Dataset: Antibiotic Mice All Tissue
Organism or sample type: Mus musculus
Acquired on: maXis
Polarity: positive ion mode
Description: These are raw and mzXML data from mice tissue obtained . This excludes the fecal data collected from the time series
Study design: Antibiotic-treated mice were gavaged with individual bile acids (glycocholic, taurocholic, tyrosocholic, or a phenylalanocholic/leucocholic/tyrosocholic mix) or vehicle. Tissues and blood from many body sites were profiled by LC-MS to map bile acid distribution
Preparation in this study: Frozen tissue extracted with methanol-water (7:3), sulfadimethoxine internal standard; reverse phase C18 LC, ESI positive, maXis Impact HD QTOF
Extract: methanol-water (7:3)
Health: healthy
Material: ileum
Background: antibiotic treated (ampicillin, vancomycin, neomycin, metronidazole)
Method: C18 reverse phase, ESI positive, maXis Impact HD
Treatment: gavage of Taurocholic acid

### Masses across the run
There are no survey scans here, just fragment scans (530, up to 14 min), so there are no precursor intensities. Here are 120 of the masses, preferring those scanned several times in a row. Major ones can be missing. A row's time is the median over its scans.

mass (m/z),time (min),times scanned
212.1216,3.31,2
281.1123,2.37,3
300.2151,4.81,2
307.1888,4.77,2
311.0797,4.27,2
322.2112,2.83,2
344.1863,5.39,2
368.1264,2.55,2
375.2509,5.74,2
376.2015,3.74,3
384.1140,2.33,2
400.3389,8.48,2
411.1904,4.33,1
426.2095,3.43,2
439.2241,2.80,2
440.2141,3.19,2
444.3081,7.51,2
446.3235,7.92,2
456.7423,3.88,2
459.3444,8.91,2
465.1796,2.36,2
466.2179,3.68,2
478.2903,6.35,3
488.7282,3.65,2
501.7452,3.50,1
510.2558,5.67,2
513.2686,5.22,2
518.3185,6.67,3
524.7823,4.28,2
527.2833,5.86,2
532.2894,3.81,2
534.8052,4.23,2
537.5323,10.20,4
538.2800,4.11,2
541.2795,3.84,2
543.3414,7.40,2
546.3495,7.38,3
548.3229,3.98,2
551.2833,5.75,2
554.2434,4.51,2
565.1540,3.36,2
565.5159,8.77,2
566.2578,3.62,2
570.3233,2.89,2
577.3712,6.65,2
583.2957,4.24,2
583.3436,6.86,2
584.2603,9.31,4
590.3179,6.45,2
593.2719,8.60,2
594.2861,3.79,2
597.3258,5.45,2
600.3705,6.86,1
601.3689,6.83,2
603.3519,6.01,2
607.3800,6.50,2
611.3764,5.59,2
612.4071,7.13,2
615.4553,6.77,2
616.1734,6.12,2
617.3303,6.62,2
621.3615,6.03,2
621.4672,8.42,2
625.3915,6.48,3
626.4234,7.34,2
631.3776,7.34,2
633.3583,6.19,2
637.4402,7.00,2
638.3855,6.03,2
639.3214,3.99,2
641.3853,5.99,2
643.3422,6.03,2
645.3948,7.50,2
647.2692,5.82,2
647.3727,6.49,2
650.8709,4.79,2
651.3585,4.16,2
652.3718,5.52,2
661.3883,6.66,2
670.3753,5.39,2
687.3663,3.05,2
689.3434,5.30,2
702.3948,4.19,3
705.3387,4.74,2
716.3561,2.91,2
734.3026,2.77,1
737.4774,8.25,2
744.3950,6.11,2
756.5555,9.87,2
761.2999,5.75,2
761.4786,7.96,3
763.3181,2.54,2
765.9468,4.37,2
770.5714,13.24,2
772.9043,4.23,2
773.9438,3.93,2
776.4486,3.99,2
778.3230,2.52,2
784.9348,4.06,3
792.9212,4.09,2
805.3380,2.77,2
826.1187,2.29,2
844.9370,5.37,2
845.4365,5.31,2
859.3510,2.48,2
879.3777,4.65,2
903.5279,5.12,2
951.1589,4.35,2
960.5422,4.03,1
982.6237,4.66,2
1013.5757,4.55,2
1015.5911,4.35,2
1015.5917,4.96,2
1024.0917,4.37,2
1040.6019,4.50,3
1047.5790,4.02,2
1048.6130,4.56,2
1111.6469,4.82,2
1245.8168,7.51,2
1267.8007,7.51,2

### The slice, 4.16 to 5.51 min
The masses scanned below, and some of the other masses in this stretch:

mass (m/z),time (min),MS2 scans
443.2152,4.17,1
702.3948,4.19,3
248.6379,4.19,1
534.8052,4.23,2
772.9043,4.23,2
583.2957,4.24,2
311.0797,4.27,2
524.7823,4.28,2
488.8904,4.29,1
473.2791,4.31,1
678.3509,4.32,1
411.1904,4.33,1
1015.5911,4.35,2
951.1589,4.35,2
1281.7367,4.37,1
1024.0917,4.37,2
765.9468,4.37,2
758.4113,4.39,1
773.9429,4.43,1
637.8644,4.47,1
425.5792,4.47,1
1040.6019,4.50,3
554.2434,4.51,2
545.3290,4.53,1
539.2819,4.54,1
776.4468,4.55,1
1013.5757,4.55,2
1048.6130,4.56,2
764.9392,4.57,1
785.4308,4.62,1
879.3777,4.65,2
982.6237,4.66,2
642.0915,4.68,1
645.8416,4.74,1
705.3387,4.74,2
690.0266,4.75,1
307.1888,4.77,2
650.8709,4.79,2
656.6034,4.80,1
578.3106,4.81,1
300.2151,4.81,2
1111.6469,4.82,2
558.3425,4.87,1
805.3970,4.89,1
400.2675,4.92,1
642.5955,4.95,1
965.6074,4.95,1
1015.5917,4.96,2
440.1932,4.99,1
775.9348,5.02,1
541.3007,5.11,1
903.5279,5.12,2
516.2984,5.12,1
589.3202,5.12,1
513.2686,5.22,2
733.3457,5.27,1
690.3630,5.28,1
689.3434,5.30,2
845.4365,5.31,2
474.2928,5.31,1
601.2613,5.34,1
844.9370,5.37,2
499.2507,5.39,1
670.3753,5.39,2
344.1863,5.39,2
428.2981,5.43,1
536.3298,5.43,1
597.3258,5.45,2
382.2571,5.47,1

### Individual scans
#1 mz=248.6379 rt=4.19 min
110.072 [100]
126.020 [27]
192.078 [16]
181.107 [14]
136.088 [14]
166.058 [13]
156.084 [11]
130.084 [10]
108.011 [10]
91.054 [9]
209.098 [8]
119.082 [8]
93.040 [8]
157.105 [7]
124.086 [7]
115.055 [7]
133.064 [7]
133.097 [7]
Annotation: No formula scored well. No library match.

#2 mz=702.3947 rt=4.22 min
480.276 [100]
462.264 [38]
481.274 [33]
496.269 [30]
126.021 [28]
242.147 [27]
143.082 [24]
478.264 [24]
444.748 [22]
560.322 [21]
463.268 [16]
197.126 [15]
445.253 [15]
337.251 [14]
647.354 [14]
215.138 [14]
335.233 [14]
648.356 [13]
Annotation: No formula scored well. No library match.

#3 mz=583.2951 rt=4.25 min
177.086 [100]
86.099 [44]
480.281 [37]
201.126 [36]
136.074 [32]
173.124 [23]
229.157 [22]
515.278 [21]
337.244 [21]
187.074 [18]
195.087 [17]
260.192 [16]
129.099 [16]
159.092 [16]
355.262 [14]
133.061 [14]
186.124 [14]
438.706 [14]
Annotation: No formula scored well. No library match.

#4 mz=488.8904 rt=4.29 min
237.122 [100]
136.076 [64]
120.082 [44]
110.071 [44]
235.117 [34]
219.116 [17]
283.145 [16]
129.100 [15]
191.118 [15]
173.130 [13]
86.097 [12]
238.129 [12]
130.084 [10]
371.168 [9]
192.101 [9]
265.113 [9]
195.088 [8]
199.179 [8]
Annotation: By mass alone: 136.076 C8H10NO+, 120.082 C8H10N+, 86.097 C5H12N+. Commonly read as 136.076 (tyrosine immonium), 120.082 (phenylalanine immonium), though other structures fit. No formula scored well. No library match.

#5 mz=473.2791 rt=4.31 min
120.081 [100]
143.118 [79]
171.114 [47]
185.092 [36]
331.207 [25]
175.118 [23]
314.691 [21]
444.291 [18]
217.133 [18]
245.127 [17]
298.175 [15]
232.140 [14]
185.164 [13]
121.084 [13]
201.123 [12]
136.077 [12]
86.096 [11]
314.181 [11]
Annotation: By mass alone: 120.081 C8H10N+, 86.096 C5H12N+. Commonly read as 120.081 (phenylalanine immonium), though other structures fit. No formula scored well. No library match.

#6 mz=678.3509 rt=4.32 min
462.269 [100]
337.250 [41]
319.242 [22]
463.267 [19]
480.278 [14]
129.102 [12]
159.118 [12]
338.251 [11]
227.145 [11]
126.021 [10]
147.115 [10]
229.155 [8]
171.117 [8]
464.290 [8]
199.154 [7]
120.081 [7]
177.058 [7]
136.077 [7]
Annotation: [M+H]+ of C32H55NO12S; a weak lead is CC(CCC(=O)NCCS(=O)(=O)O)C1CCC2C3C(O)CC4CC(OC5OC(CO)C(O)C(O)C5O)CCC4(C)C3CC(O)C12C or something close to it. Estimated probability 0.54. Likely class: Steroids and steroid derivatives.
Peak formulas, by exact mass: 120.081: C8H10N+ | 126.021: C2H8NO3S+ | 171.117: C13H15+ | 177.058: C7H13O3S+ | 227.145: C13H23OS+ | 319.242: C24H31+ | 337.250: C24H33O+ | 338.251: C20H36NOS+ | 462.269: C22H40NO9+ | 463.267: C26H39O7+

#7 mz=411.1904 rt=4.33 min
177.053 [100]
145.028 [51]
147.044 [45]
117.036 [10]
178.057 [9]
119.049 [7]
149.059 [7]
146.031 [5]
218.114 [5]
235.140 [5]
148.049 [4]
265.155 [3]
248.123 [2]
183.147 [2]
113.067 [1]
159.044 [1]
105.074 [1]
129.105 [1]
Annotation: Likely COc1cc(C=CC(=O)NCCCCNC(=O)C=Cc2ccc(O)cc2)ccc1O (C23H26N2O5, [M+H]+). Estimated probability 0.79.
Possible structures for C23H26N2O5 [M+H]+ (probability): COc1cc(C=CC(=O)NCCCCNC(=O)C=Cc2ccc(O)cc2)ccc1O 79% | other 21%
Peak formulas, by exact mass: 119.049: C8H7O+ (*C=Cc1ccc(O)cc1) | 145.028: C9H5O2+ | 147.044: C9H7O2+ coumaroyl acylium | 149.059: C9H9O2+ | 177.053: C10H9O3+ feruloyl acylium

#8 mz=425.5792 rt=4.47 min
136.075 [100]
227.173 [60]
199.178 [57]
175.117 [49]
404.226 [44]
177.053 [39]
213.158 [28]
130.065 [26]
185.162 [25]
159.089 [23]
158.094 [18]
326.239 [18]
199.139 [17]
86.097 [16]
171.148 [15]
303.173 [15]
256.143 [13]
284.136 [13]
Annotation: By mass alone: 130.065 C9H8N+, 86.097 C5H12N+. Commonly read as 130.065 (indole methylene), 86.097 (leucine or isoleucine immonium), though other structures fit. No formula scored well. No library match.

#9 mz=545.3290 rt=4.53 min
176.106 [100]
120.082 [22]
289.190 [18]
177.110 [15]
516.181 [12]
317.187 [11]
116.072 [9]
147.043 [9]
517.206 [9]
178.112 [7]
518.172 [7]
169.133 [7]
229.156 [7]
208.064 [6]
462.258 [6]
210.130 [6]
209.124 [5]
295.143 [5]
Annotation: Ion formula probably C29H45N4O6+. A better scan would help confirm this. Estimated probability 0.78.
Peak formulas, by exact mass: 120.082: C8H10N+ | 147.043: C9H7O2+ | 169.133: C9H17N2O+ | 176.106: C11H14NO+ | 209.124: C6H17N4O4+ | 229.156: C11H21N2O3+ | 289.190: C17H25N2O2+ | 295.143: C18H19N2O2+ | 317.187: C18H25N2O3+ | 462.258: C24H36N3O6+

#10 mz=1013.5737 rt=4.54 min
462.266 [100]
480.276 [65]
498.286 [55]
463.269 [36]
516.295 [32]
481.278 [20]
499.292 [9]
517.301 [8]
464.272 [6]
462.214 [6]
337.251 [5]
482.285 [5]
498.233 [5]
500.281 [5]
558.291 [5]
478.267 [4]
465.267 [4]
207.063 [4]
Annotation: Ion formula probably C52H89N2O13S2+. This ion alone may not settle the call. Estimated probability 0.81.

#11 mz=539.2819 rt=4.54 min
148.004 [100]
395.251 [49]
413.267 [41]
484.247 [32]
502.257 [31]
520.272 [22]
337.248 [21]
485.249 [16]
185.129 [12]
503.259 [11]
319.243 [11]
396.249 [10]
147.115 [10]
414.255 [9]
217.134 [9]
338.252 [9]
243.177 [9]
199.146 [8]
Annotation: No formula scored well. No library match.

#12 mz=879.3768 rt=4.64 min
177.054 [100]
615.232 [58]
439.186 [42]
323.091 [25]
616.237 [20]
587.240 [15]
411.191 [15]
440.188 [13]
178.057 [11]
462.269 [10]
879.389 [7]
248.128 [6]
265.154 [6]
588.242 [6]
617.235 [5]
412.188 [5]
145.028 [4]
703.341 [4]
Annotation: C48H55N4O12+; most likely C48H54N4O12 as [M+H]+. No structure assigned. Estimated probability 0.73.
Peak formulas, by exact mass: 145.028: C9H5O2+ | 177.054: C10H9O3+ | 248.128: C14H18NO3+ | 265.154: C14H21N2O3+ | 411.191: C23H27N2O5+ | 439.186: C24H27N2O6+ | 462.269: C22H40NO9+ | 879.389: C48H55N4O12+ (precursor)

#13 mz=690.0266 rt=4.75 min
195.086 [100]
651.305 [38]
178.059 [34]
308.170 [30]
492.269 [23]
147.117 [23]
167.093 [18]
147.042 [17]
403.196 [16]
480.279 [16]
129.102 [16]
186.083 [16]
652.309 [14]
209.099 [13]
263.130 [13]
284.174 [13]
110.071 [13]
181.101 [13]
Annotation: By mass alone: 147.117 C11H15+. No formula scored well. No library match.

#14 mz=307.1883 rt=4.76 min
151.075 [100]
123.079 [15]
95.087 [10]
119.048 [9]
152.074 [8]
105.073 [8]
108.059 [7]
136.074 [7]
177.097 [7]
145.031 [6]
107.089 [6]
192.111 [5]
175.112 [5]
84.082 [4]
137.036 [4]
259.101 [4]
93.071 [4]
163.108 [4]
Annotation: Ion formula probably C16H28NaO4+. The call may need more than this one scan. Estimated probability 0.68.
Peak formulas, by exact mass: 93.071: C7H9+ | 95.087: C7H11+ | 119.048: C8H7O+ | 123.079: C6H12NaO+ | 151.075: C9H11O2+

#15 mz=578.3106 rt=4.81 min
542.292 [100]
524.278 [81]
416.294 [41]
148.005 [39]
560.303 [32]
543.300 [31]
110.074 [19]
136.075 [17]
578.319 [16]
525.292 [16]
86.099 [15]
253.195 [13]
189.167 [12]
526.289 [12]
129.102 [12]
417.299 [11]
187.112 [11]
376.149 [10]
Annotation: Ion formula probably C29H49NNaO7S+. A better scan would help confirm this. Estimated probability 0.86.
Peak formulas, by exact mass: 136.075: C8H10NO+ | 148.005: C4H6NO3S+ | 187.112: C13H15O+ | 189.167: C11H25S+ | 560.303: C29H47NNaO6S+

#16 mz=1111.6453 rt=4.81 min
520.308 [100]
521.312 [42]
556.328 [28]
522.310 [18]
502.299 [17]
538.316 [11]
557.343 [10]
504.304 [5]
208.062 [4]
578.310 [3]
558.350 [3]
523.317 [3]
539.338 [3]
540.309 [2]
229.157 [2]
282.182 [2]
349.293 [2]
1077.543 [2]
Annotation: The ion is C58H99N2O14S2+. This ion alone may not settle the call. Much of the strong signal is not assigned to this ion.

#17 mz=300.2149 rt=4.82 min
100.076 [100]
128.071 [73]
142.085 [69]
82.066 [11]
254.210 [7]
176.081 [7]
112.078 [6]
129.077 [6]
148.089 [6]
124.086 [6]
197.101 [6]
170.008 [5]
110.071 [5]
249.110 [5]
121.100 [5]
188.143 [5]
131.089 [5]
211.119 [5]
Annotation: Tentative formulas, best first: C16H30NO4+, score 0.85. Top candidate: [M+H]+ of C16H29NO4. Assuming C16H30NO4+: fragment formulas: 254.210 C15H28NO2+, 188.143 C13H18N+, 142.085 C7H12NO2+, 128.071 C6H10NO2+, 121.100 C9H13+, 100.076 C5H10NO+, 82.066 C5H8N+. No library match.

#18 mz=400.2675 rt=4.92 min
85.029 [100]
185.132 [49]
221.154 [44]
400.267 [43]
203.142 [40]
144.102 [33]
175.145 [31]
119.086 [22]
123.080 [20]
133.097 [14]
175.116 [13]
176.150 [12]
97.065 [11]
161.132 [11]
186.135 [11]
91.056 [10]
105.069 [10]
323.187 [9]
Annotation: Level 3: CAR 14:2;O2 | C21H37NO6 | [M+H]+. Only the carbons, unsaturation and extra oxygens of the chain are known.
Peak formulas, by exact mass: 85.029: C4H5O2+ | 97.065: C6H9O+ | 105.069: C8H9+ | 119.086: C9H11+ | 123.080: C8H11O+ | 144.102: C7H14NO2+ | 161.132: C12H17+ | 185.132: C14H17+ | 203.142: C14H19O+ | 221.154: C14H21O2+ | 323.187: C18H27O5+ | 400.267: C21H38NO6+ (precursor)

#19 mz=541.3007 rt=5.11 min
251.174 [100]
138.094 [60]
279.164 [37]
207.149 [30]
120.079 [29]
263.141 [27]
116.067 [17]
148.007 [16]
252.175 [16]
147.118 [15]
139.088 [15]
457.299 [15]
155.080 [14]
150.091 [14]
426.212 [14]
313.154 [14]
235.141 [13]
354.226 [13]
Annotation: Ion formula probably C29H41N4O6+. A better scan would help confirm this. Estimated probability 0.73.
Peak formulas, by exact mass: 150.091: C9H12NO+ | 207.149: C12H19N2O+ | 251.174: C14H23N2O2+ | 279.164: C10H23N4O5+ | 313.154: C18H21N2O3+ | 354.226: C19H32NO5+ | 426.212: C24H30N2O5+•

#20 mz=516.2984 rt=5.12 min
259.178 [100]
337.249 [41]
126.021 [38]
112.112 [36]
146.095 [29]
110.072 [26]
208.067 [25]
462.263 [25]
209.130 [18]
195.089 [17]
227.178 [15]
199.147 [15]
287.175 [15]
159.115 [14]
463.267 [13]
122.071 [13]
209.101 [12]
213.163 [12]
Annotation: [M+H]+ of C26H45NO7S; probably Taurocholic acid, CC(CCC(=O)NCCS(=O)(=O)O)C1CCC2C3C(O)CC4CC(O)CCC4(C)C3CC(O)C12C or a near isomer. Estimated probability 0.73. Likely class: Steroids and steroid derivatives.
Possible structures for C26H45NO7S [M+H]+ (probability): Taurocholic acid, CC(CCC(=O)NCCS(=O)(=O)O)C1CCC2C3C(O)CC4CC(O)CCC4(C)C3CC(O)C12C 14% | CC(CCC(=O)NCCS(=O)(=O)O)C1CCC2C3(O)CCC4CC(O)CCC4(C)C3CC(O)C12C 4% | other 82%
Peak formulas, by exact mass: 112.112: C7H14N+ | 122.071: C8H10O+• | 126.021: C2H8NO3S+ | 195.089: C10H13NO3+• | 199.147: C15H19+ | 213.163: C16H21+ | 227.178: C17H23+

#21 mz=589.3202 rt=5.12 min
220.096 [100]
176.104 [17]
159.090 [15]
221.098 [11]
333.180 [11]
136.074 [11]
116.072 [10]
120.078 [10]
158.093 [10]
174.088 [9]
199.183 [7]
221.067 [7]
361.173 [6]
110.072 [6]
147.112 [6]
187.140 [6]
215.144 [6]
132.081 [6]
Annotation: By mass alone: 147.112 C6H15N2O2+, 132.081 C9H10N+. No formula scored well. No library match.

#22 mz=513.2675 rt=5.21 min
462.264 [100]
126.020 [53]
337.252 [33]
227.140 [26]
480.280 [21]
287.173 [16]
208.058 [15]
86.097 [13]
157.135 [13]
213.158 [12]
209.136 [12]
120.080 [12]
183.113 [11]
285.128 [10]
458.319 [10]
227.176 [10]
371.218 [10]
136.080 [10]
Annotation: By mass alone: 120.080 C8H10N+, 86.097 C5H12N+. No formula scored well. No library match.

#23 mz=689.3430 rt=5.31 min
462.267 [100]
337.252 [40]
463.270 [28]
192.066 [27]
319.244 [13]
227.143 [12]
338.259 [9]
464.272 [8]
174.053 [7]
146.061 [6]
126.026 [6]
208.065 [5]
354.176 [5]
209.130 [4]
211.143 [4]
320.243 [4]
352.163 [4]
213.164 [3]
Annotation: Ion formula probably C36H53N2O9S+. Estimated probability 0.53.
Possible structures for C36H52N2O9S [M+H]+ (probability): CC(CCC(=O)NCCS(=O)(=O)O)C1CCC2C3C(O)CC4CC(OC(=O)CC5C(=O)Nc6ccccc65)CCC4(C)C3CC(O)C12C (in silico) 16% | other 84%
Peak formulas, by exact mass: 146.061: C9H8NO+ | 192.066: C10H10NO3+ | 209.130: C8H21N2O2S+ | 227.143: C16H19O+ | 354.176: C14H28NO9+

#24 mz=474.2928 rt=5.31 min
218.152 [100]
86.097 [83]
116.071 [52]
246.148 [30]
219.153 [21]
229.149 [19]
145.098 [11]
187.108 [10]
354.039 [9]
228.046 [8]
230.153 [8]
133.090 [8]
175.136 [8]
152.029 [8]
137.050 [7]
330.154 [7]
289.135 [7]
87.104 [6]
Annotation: C26H40N3O5+; most likely C26H39N3O5 as [M+H]+. No structure assigned. Estimated probability 0.87. Likely class: Carboxylic acids and derivatives. A better scan would help confirm this.
Peak formulas, by exact mass: 86.097: C5H12N+ | 116.071: C5H10NO2+ | 145.098: C6H13N2O2+ | 187.108: C8H15N2O3+ | 246.148: C15H20NO2+

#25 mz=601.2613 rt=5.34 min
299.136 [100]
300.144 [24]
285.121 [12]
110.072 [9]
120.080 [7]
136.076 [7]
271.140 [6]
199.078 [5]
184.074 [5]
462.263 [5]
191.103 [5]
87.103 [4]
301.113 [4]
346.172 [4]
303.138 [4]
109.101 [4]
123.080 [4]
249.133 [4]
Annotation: By mass alone: 136.076 C8H10NO+, 120.080 C8H10N+. No formula scored well. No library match.

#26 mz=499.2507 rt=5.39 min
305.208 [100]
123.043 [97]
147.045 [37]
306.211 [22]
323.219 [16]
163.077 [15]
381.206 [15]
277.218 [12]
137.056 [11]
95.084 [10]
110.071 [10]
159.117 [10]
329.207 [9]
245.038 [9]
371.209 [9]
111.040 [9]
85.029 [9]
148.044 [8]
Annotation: Mass differences fit C6H8O6 to 323.219. By mass alone: 159.117 C12H15+, 85.029 C4H5O2+. No formula scored well. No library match.

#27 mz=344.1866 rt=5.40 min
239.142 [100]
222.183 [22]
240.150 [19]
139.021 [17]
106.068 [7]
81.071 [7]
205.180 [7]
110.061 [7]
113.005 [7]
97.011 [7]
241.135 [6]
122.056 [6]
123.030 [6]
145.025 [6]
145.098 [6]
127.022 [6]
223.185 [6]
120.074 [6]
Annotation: Ion formula probably C20H26NO4+. A better scan would help confirm this. Estimated probability 0.76.
Peak formulas, by exact mass: 239.142: C17H19O+ | 240.150: C17H20O+•

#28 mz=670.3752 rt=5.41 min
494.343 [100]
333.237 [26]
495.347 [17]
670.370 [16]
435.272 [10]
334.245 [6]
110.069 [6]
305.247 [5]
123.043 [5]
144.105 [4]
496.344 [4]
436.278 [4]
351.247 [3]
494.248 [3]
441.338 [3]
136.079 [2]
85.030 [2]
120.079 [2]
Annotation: Ion formula probably C34H56NO12+. Estimated probability 0.90.
Peak formulas, by exact mass: 123.043: C7H7O2+ | 305.247: C20H33O2+ | 435.272: C25H39O6+

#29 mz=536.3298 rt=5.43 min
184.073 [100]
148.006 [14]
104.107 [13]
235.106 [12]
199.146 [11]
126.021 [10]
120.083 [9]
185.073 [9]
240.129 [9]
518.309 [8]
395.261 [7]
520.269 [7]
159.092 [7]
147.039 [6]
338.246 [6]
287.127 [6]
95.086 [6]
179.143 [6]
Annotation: By mass alone: 104.107 C5H14NO+, 95.086 C7H11+. No formula scored well. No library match.

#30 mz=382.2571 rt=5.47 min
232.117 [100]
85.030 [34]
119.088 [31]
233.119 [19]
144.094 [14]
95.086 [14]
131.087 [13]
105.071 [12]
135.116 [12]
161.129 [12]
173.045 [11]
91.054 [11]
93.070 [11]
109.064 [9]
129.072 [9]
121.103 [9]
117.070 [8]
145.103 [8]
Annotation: Ion formula probably C21H36NO5+. A better scan would help confirm this. Estimated probability 0.85.
Peak formulas, by exact mass: 91.054: C7H7+ | 93.070: C7H9+ | 95.086: C7H11+ | 109.064: C7H9O+ | 117.070: C9H9+ | 135.116: C10H15+ | 144.094: C11H12+• | 173.045: C7H9O5+ | 232.117: C10H18NO5+

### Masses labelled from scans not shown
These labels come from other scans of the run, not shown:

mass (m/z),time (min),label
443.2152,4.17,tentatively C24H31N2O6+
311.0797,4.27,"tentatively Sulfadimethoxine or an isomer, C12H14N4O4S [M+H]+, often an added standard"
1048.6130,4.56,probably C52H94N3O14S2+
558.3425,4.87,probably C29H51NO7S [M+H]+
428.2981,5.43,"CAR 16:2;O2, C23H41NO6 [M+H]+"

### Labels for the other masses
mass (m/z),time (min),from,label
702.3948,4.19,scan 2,unknown
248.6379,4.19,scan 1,unknown
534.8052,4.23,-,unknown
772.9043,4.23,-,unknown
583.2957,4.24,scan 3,unknown
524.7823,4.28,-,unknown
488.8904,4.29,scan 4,unknown
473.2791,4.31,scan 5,unknown
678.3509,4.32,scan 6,"tentatively CC(CCC(=O)NCCS(=O)(=O)O)C1CCC2C3C(O)CC4CC(OC5OC(CO)C(O)C(O)C5O)CCC4(C)C3CC(O)C12C or an isomer, C32H55NO12S [M+H]+"
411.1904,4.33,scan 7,"likely COc1cc(C=CC(=O)NCCCCNC(=O)C=Cc2ccc(O)cc2)ccc1O, C23H26N2O5 [M+H]+"
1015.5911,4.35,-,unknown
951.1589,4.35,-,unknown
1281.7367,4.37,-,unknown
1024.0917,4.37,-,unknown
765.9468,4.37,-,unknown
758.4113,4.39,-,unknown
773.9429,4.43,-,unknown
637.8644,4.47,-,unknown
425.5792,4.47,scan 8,unknown
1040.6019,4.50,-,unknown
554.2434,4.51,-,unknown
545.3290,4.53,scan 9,tentatively C29H45N4O6+
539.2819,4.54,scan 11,unknown
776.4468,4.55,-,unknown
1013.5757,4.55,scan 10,tentatively C52H89N2O13S2+
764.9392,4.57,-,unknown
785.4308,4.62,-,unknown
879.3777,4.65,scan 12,probably C48H54N4O12 [M+H]+
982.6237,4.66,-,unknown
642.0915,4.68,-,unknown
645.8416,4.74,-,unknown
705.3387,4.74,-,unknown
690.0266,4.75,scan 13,unknown
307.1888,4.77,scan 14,tentatively C16H28NaO4+
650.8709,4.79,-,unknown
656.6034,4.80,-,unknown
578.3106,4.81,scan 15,tentatively C29H49NNaO7S+
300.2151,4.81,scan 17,unknown
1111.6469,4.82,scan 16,probably C58H99N2O14S2+ (the spectrum may be mixed)
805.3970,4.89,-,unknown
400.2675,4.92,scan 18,"CAR 14:2;O2, C21H37NO6 [M+H]+"
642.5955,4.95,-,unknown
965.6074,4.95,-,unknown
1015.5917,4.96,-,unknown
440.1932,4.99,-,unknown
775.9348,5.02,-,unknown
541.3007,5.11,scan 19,tentatively C29H41N4O6+
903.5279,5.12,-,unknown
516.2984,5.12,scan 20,"likely Taurocholic acid or an isomer, C26H45NO7S [M+H]+"
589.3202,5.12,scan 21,unknown
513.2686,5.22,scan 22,unknown
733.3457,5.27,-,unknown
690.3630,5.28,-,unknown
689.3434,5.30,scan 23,tentatively C36H53N2O9S+
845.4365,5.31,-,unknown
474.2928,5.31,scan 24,probably C26H39N3O5 [M+H]+
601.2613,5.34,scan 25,unknown
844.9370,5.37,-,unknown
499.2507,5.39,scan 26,unknown
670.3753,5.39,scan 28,tentatively C34H56NO12+
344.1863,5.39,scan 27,tentatively C20H26NO4+
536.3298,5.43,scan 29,unknown
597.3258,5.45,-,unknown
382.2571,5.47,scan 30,tentatively C21H36NO5+